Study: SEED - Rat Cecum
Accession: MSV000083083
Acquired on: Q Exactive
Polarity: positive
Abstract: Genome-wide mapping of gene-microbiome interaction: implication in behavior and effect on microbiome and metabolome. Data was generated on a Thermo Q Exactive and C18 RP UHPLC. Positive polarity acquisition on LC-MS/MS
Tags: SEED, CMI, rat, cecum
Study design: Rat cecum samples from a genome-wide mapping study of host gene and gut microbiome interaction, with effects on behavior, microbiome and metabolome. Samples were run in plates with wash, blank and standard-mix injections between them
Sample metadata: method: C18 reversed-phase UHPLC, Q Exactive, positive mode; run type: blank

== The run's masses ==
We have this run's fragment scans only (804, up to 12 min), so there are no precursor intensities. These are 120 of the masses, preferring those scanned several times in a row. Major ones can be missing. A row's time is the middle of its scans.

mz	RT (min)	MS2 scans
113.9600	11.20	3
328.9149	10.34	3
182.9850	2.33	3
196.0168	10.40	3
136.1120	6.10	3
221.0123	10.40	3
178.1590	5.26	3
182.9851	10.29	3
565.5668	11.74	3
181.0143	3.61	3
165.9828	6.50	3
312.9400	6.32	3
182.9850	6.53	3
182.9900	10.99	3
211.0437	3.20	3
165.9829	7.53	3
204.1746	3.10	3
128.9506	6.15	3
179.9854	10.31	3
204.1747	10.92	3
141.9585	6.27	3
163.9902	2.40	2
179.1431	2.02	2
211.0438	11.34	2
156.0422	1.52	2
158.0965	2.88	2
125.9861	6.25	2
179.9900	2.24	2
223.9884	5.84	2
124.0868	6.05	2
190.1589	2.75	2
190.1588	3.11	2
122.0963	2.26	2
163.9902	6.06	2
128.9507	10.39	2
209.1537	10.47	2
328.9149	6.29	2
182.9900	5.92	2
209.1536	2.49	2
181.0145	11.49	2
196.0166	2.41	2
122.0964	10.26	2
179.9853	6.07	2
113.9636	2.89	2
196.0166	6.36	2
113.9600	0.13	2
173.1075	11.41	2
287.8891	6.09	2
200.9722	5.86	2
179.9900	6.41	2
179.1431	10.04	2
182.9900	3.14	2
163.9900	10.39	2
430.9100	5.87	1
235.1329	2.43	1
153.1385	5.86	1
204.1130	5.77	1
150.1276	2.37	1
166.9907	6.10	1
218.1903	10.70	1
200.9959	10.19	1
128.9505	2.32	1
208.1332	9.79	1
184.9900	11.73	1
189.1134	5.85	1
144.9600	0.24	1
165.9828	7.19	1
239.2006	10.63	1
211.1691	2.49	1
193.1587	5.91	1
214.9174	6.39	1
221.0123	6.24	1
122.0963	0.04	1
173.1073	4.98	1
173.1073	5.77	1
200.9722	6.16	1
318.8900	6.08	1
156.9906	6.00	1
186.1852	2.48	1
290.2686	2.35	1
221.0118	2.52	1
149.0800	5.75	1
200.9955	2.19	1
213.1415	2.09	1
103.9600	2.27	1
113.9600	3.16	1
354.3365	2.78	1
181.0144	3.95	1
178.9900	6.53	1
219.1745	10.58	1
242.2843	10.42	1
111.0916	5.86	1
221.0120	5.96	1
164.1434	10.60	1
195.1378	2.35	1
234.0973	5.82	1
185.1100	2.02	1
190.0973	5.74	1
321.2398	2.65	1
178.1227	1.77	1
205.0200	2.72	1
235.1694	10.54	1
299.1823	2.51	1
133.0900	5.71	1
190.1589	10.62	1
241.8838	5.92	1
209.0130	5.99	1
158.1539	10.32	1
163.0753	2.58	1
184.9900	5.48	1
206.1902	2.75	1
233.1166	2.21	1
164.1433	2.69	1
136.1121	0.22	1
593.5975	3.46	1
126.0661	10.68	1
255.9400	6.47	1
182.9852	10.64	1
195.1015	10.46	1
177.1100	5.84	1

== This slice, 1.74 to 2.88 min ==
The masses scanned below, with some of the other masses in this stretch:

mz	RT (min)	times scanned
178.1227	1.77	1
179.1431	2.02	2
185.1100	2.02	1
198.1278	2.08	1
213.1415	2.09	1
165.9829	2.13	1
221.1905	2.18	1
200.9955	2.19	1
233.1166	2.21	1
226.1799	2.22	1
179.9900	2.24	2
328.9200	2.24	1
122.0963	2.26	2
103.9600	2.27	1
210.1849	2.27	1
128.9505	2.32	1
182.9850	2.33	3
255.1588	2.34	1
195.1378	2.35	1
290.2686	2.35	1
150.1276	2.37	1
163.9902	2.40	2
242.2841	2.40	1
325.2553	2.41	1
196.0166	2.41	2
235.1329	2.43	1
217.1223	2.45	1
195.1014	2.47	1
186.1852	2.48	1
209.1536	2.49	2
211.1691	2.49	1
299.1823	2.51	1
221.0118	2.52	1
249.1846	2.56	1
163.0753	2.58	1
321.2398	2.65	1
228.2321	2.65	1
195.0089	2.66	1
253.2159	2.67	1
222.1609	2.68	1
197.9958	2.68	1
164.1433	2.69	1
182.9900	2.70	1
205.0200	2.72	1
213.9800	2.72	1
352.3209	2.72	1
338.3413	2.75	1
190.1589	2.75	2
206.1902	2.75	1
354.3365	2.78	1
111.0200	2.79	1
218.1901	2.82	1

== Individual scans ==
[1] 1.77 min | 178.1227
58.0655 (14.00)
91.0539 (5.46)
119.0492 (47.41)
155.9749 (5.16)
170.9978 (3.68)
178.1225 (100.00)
The ion is C11H16NO+. Estimated probability 1.00.
Assigned peaks: m/z 58.0655 C3H8N+ loss of C8H8O; m/z 91.0539 C7H7+ loss of C4H9NO; m/z 119.0492 C8H7O+ loss of C3H9N; m/z 178.1225 C11H16NO+ (precursor)
Structure candidates for C11H16NO [M]+, most likely first: 18% (3-formylphenyl)methyl-trimethylazanium, C[N+](C)(C)Cc1cccc(C=O)c1; 18% (2-formylphenyl)methyl-trimethylazanium, C[N+](C)(C)Cc1ccccc1C=O; 16% trimethyl(phenacyl)azanium, C[N+](C)(C)CC(=O)c1ccccc1; 4% (4-formylphenyl)methyl-trimethylazanium, C[N+](C)(C)Cc1ccc(C=O)cc1; 44% other

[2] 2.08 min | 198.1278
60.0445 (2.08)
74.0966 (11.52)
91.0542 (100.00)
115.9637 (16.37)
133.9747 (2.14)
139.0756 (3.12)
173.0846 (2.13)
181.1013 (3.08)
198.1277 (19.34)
The ion is C14H16N+. Estimated probability 1.00. Likely class: Benzene and substituted derivatives.
Assigned peaks: m/z 91.0542 C7H7+ loss of C7H9N; m/z 198.1277 C14H16N+ (precursor)

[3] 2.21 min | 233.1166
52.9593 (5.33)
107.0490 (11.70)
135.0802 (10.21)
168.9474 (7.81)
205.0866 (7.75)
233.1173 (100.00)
The ion is C14H17O3+. Estimated probability 0.91.
Assigned peaks: m/z 107.0490 C7H7O+ loss of C7H10O2; m/z 135.0802 C9H11O+ loss of C5H6O2; m/z 205.0866 C12H13O3+ loss of C2H4; m/z 233.1173 C14H17O3+ (precursor)
Structure candidates for C14H16O3 [M+H]+, most likely first: 12% CCCc1cc(=O)oc2cc(OCC)ccc12; 88% other

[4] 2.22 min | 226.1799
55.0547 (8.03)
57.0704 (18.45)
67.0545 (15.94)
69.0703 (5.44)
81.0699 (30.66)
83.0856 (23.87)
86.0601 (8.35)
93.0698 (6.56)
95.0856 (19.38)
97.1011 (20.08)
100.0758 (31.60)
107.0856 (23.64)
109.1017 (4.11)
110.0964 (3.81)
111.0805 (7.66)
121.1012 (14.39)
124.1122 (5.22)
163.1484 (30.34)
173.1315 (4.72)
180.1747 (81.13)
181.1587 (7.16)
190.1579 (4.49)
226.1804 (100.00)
The ion is C13H24NO2+. Estimated probability 1.00.
Assigned peaks: m/z 55.0547 C4H7+ loss of C9H17NO2; m/z 57.0704 C4H9+ loss of C9H15NO2; m/z 67.0545 C5H7+ loss of C8H17NO2; m/z 69.0703 C5H9+ loss of C8H15NO2; m/z 81.0699 C6H9+ loss of C7H15NO2; m/z 83.0856 C6H11+ loss of C7H13NO2; m/z 86.0601 C4H8NO+ loss of C9H16O; m/z 93.0698 C7H9+ loss of C6H15NO2; m/z 95.0856 C7H11+ loss of C6H13NO2; m/z 97.1011 C7H13+ loss of C6H11NO2; m/z 100.0758 C5H10NO+ loss of C8H14O; m/z 107.0856 C8H11+ loss of C5H13NO2; m/z 109.1017 C8H13+ loss of C5H11NO2; m/z 110.0964 C7H12N+ loss of C6H12O2; m/z 111.0805 C7H11O+ loss of C6H13NO; m/z 121.1012 C9H13+ loss of C4H11NO2; m/z 124.1122 C8H14N+ loss of C5H10O2; m/z 163.1484 C12H19+ loss of CH5NO2; m/z 173.1315 C13H17+ loss of 2 H2O + NH3; m/z 180.1747 C12H22N+ loss of CH2O2; m/z 181.1587 C12H21O+ loss of CH3NO; m/z 226.1804 C13H24NO2+ (precursor)

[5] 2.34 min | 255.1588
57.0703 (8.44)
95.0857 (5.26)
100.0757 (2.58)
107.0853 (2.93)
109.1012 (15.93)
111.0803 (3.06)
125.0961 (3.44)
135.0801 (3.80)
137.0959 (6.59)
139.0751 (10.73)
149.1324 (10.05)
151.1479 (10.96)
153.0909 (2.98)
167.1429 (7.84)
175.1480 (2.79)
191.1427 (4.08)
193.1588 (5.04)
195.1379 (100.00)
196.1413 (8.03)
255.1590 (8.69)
The ion is C14H23O4+. Estimated probability 0.99.
Assigned peaks: m/z 57.0703 C4H9+ loss of C10H14O4; m/z 95.0857 C7H11+ loss of C7H12O4; m/z 109.1012 C8H13+ loss of C6H10O4; m/z 137.0959 C9H13O+ loss of C5H10O3; m/z 139.0751 C8H11O2+ loss of C6H12O2; m/z 149.1324 C11H17+ loss of C3H6O4; m/z 151.1479 C11H19+ loss of C3H4O4; m/z 167.1429 C11H19O+ loss of C3H4O3; m/z 191.1427 C13H19O+ loss of CH2O2 + H2O; m/z 193.1588 C13H21O+ loss of CH2O3; m/z 195.1379 C12H19O2+ loss of C2H4O2; m/z 255.1590 C14H23O4+ (precursor)

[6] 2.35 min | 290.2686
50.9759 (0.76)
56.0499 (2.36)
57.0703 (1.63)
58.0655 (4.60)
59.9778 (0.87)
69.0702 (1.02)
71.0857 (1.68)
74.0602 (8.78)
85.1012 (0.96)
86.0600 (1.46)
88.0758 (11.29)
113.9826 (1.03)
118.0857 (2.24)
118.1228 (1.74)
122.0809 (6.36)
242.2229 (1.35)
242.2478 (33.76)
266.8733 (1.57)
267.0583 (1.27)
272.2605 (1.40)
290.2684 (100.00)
The ion is C16H36NO3+. Estimated probability 0.99. Likely class: Organonitrogen compounds.
Assigned peaks: m/z 56.0499 C3H6N+; m/z 57.0703 C4H9+; m/z 58.0655 C3H8N+; m/z 71.0857 C5H11+; m/z 74.0602 C3H8NO+; m/z 86.0600 C4H8NO+; m/z 88.0758 C4H10NO+; m/z 118.0857 C5H12NO2+ loss of C11H24O; m/z 118.1228 C6H16NO+ loss of C10H20O2; m/z 122.0809 C4H12NO3+ loss of C12H24; m/z 242.2478 C15H32NO+ loss of CH4O2; m/z 290.2684 C16H36NO3+ (precursor)

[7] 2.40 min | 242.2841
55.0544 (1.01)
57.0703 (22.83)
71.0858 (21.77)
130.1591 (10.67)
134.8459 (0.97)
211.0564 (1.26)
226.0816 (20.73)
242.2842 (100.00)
The ion is C16H36N+. Estimated probability 1.00. Likely class: Organonitrogen compounds.
Assigned peaks: m/z 55.0544 C4H7+; m/z 57.0703 C4H9+ loss of C12H27N; m/z 71.0858 C5H11+ loss of C11H25N; m/z 130.1591 C8H20N+ loss of C8H16; m/z 242.2842 C16H36N+ (precursor)

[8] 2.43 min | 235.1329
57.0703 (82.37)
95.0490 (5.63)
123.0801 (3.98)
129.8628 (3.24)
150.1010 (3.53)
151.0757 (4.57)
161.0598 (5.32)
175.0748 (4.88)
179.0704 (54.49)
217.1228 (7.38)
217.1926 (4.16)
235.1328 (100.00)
The ion is C14H19O3+. Estimated probability 1.00.
Assigned peaks: m/z 57.0703 C4H9+ loss of C10H10O3; m/z 95.0490 C6H7O+ loss of C8H12O2; m/z 123.0801 C8H11O+ loss of C6H8O2; m/z 151.0757 C9H11O2+ loss of C5H8O; m/z 161.0598 C10H9O2+ loss of C4H10O; m/z 175.0748 C11H11O2+ loss of C3H8O; m/z 179.0704 C10H11O3+ loss of C4H8; m/z 217.1228 C14H17O2+ loss of H2O; m/z 235.1328 C14H19O3+ (precursor)

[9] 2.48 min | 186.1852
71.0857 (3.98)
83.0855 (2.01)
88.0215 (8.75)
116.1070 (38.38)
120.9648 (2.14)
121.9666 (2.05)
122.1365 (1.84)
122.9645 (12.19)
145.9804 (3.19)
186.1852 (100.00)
Likely formula C11H23NO ([M+H]+, ion C11H24NO+). Estimated probability 0.95.
Assigned peaks: m/z 71.0857 C5H11+ loss of C6H13NO; m/z 83.0855 C6H11+ loss of C5H13NO; m/z 116.1070 C6H14NO+ loss of C5H10; m/z 186.1852 C11H24NO+ (precursor)
Structure candidates for C11H23NO [M+H]+, most likely first: 12% CCC(C)CNC(=O)C(C)C(C)C (in silico); 8% N-[(2S)-2-methylbutyl]hexanamide, CCCCCC(=O)NCC(C)CC; 8% 3-methyl-N-(2-methylbutyl)pentanamide, CCC(C)CNC(=O)CC(C)CC; 7% N-pentylhexanamide, CCCCCNC(=O)CCCCC; 65% other

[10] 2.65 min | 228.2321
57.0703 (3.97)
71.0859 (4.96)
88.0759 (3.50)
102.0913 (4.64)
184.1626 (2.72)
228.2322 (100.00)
Likely formula C14H29NO ([M+H]+, ion C14H30NO+). Estimated probability 0.93.
Assigned peaks: m/z 57.0703 C4H9+ loss of C10H21NO; m/z 71.0859 C5H11+ loss of C9H19NO; m/z 88.0759 C4H10NO+ loss of C10H20; m/z 102.0913 C5H12NO+ loss of C9H18; m/z 228.2322 C14H30NO+ (precursor)
Structure candidates for C14H29NO [M+H]+, most likely first: 29% 4-decylmorpholine, CCCCCCCCCCN1CCOCC1; 28% Tetradecanamide, CCCCCCCCCCCCCC(N)=O; 4% NN-Dimethyllauramide, CCCCCCCCCCCC(=O)N(C)C; 4% 4-(3-methylnonyl)morpholine, CCCCCCC(C)CCN1CCOCC1; 35% other

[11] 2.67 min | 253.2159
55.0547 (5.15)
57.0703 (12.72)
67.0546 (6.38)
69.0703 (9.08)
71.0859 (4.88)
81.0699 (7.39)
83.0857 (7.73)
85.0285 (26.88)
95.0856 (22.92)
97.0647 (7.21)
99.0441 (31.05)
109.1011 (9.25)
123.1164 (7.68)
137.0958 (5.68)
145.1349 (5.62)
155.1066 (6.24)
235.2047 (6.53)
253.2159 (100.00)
The ion is C16H29O2+. Estimated probability 1.00.
Assigned peaks: m/z 55.0547 C4H7+ loss of C12H22O2; m/z 57.0703 C4H9+ loss of C12H20O2; m/z 67.0546 C5H7+ loss of C11H22O2; m/z 69.0703 C5H9+ loss of C11H20O2; m/z 71.0859 C5H11+ loss of C11H18O2; m/z 81.0699 C6H9+ loss of C10H20O2; m/z 83.0857 C6H11+ loss of C10H18O2; m/z 85.0285 C4H5O2+ loss of C12H24; m/z 95.0856 C7H11+ loss of C9H18O2; m/z 97.0647 C6H9O+ loss of C10H20O; m/z 99.0441 C5H7O2+ loss of C11H22; m/z 109.1011 C8H13+ loss of C8H16O2; m/z 123.1164 C9H15+ loss of C7H14O2; m/z 137.0958 C9H13O+ loss of C7H16O; m/z 155.1066 C9H15O2+ loss of C7H14; m/z 235.2047 C16H27O+ loss of H2O; m/z 253.2159 C16H29O2+ (precursor)

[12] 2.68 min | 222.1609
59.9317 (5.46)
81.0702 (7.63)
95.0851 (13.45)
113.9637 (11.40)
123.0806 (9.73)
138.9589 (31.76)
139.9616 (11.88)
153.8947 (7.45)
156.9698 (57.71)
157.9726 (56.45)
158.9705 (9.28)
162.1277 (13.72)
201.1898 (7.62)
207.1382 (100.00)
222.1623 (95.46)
Not annotated.

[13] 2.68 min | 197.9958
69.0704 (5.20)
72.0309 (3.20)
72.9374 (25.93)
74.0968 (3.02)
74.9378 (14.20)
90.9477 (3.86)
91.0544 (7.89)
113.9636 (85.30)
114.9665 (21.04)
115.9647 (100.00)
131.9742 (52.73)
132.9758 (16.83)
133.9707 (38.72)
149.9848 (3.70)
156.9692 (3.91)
Reads as inorganic or metal-containing ion. Estimated probability 0.80.

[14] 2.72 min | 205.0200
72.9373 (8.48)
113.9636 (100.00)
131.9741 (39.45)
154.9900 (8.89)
Reads as inorganic or metal-containing ion. Estimated probability 0.80.

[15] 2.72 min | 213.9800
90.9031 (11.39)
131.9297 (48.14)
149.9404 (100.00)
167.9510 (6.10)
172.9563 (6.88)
Reads as inorganic or metal-containing ion. Estimated probability 0.80.

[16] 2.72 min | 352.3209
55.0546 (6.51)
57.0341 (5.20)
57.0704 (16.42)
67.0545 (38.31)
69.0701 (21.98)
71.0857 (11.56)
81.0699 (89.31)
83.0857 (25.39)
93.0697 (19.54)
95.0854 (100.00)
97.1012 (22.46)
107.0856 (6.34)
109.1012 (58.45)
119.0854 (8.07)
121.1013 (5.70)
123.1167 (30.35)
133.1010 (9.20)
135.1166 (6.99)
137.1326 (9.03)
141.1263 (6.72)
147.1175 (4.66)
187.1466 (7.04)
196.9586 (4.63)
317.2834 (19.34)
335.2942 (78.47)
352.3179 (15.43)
Likely formula C22H38O2 ([M+NH4]+, ion C22H42NO2+). Estimated probability 0.91. Likely class: Fatty Acyls.
Assigned peaks: m/z 55.0546 C4H7+; m/z 57.0341 C3H5O+; m/z 57.0704 C4H9+; m/z 67.0545 C5H7+; m/z 69.0701 C5H9+; m/z 71.0857 C5H11+; m/z 81.0699 C6H9+; m/z 83.0857 C6H11+; m/z 93.0697 C7H9+; m/z 95.0854 C7H11+; m/z 97.1012 C7H13+; m/z 107.0856 C8H11+; m/z 109.1012 C8H13+; m/z 119.0854 C9H11+; m/z 121.1013 C9H13+; m/z 123.1167 C9H15+; m/z 133.1010 C10H13+; m/z 135.1166 C10H15+; m/z 137.1326 C10H17+; m/z 147.1175 C11H15+; m/z 317.2834 C22H37O+ loss of H2O + NH3; m/z 335.2942 C22H39O2+ loss of NH3; m/z 352.3179 C22H42NO2+ (precursor)

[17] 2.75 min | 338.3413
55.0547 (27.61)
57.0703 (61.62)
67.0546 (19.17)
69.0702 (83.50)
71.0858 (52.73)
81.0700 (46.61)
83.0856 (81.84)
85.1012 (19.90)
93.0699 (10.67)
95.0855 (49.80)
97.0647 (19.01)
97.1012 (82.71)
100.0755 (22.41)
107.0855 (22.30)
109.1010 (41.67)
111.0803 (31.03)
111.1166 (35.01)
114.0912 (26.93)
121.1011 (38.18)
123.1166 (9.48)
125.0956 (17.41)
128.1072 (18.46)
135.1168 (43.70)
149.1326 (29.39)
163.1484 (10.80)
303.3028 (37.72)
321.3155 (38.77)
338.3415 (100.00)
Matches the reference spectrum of FA 22:1 amide: C22H43NO, ion [M+H]+. (fatty acid amide).
Assigned peaks: m/z 55.0547 C4H7+; m/z 57.0703 C4H9+; m/z 67.0546 C5H7+; m/z 69.0702 C5H9+; m/z 71.0858 C5H11+; m/z 81.0700 C6H9+; m/z 83.0856 C6H11+; m/z 85.1012 C6H13+; m/z 93.0699 C7H9+; m/z 95.0855 C7H11+; m/z 97.0647 C6H9O+; m/z 97.1012 C7H13+; m/z 100.0755 C5H10NO+; m/z 107.0855 C8H11+; m/z 109.1010 C8H13+; m/z 111.0803 C7H11O+; m/z 111.1166 C8H15+; m/z 114.0912 C6H12NO+; m/z 121.1011 C9H13+; m/z 123.1166 C9H15+; m/z 125.0956 C8H13O+; m/z 128.1072 C7H14NO+; m/z 135.1168 C10H15+; m/z 149.1326 C11H17+; m/z 163.1484 C12H19+; m/z 321.3155 C22H41O+ loss of NH3; m/z 338.3415 C22H44NO+ (precursor)

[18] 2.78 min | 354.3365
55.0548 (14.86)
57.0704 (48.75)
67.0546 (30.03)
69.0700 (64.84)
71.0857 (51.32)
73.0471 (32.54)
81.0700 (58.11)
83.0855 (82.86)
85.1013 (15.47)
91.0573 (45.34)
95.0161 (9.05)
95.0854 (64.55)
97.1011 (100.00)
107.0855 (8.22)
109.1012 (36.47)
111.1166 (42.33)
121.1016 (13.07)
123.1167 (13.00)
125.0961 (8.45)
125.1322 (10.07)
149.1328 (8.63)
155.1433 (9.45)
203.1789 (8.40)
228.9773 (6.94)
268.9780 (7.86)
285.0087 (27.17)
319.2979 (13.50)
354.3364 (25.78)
The ion is C22H44NO2+. Estimated probability 1.00.
Assigned peaks: m/z 55.0548 C4H7+; m/z 57.0704 C4H9+; m/z 67.0546 C5H7+; m/z 69.0700 C5H9+; m/z 71.0857 C5H11+; m/z 81.0700 C6H9+; m/z 83.0855 C6H11+; m/z 85.1013 C6H13+; m/z 95.0854 C7H11+; m/z 97.1011 C7H13+; m/z 107.0855 C8H11+; m/z 109.1012 C8H13+; m/z 111.1166 C8H15+; m/z 121.1016 C9H13+; m/z 123.1167 C9H15+; m/z 125.0961 C8H13O+; m/z 125.1322 C9H17+; m/z 149.1328 C11H17+; m/z 155.1433 C10H19O+ loss of C12H25NO; m/z 319.2979 C22H39O+ loss of H2O + NH3; m/z 354.3364 C22H44NO2+ (precursor)

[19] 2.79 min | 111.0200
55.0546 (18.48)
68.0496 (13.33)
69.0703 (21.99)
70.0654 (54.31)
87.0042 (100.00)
Not annotated.

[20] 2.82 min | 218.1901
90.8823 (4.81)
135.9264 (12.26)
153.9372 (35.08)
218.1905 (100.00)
Ion formula probably C15H24N+. A better scan would help confirm this.

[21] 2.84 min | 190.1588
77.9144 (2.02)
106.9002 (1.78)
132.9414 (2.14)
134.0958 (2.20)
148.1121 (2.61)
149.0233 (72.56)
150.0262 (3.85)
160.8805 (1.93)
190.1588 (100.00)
The ion is C13H20N+. A better scan would help confirm this.

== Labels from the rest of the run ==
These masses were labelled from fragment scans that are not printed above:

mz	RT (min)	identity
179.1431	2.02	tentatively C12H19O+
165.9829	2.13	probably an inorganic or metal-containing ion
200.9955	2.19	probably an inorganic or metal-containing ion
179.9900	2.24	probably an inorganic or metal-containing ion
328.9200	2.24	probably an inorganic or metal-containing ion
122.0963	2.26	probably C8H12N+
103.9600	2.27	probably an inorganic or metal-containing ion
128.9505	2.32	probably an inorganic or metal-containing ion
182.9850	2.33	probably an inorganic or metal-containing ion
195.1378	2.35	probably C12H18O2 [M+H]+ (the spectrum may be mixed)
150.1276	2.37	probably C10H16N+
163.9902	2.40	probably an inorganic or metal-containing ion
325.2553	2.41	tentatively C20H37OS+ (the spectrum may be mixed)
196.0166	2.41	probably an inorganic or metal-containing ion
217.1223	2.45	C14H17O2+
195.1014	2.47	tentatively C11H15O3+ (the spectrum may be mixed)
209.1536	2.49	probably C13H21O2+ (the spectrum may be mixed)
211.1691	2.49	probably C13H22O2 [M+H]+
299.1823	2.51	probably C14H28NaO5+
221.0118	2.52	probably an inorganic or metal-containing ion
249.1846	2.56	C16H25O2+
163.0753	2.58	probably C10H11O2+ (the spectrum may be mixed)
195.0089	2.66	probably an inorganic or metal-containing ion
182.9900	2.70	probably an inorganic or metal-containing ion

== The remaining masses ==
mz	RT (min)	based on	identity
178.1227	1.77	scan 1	C11H16NO+
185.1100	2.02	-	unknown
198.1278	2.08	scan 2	C14H16N+
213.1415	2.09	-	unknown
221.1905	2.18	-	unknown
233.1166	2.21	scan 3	C14H17O3+
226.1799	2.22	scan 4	C13H24NO2+
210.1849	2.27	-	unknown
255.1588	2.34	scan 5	C14H23O4+
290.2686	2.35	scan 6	C16H36NO3+
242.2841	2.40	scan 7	C16H36N+
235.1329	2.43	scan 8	C14H19O3+
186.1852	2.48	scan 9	probably C11H23NO [M+H]+
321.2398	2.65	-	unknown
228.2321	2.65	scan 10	probably C14H29NO [M+H]+
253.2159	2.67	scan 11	C16H29O2+
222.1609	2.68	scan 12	unknown
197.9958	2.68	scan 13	probably an inorganic or metal-containing ion
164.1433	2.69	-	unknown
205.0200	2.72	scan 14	probably an inorganic or metal-containing ion
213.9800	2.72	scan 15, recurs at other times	probably an inorganic or metal-containing ion (perhaps background, or a peak's tail)
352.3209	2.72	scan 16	probably C22H38O2 [M+NH4]+
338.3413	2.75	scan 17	putatively FA 22:1 amide, C22H43NO [M+H]+, usually a lab contaminant
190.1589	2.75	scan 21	probably C13H20N+
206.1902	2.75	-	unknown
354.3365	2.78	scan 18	C22H44NO2+
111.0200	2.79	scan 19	unknown
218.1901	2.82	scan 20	tentatively C15H24N+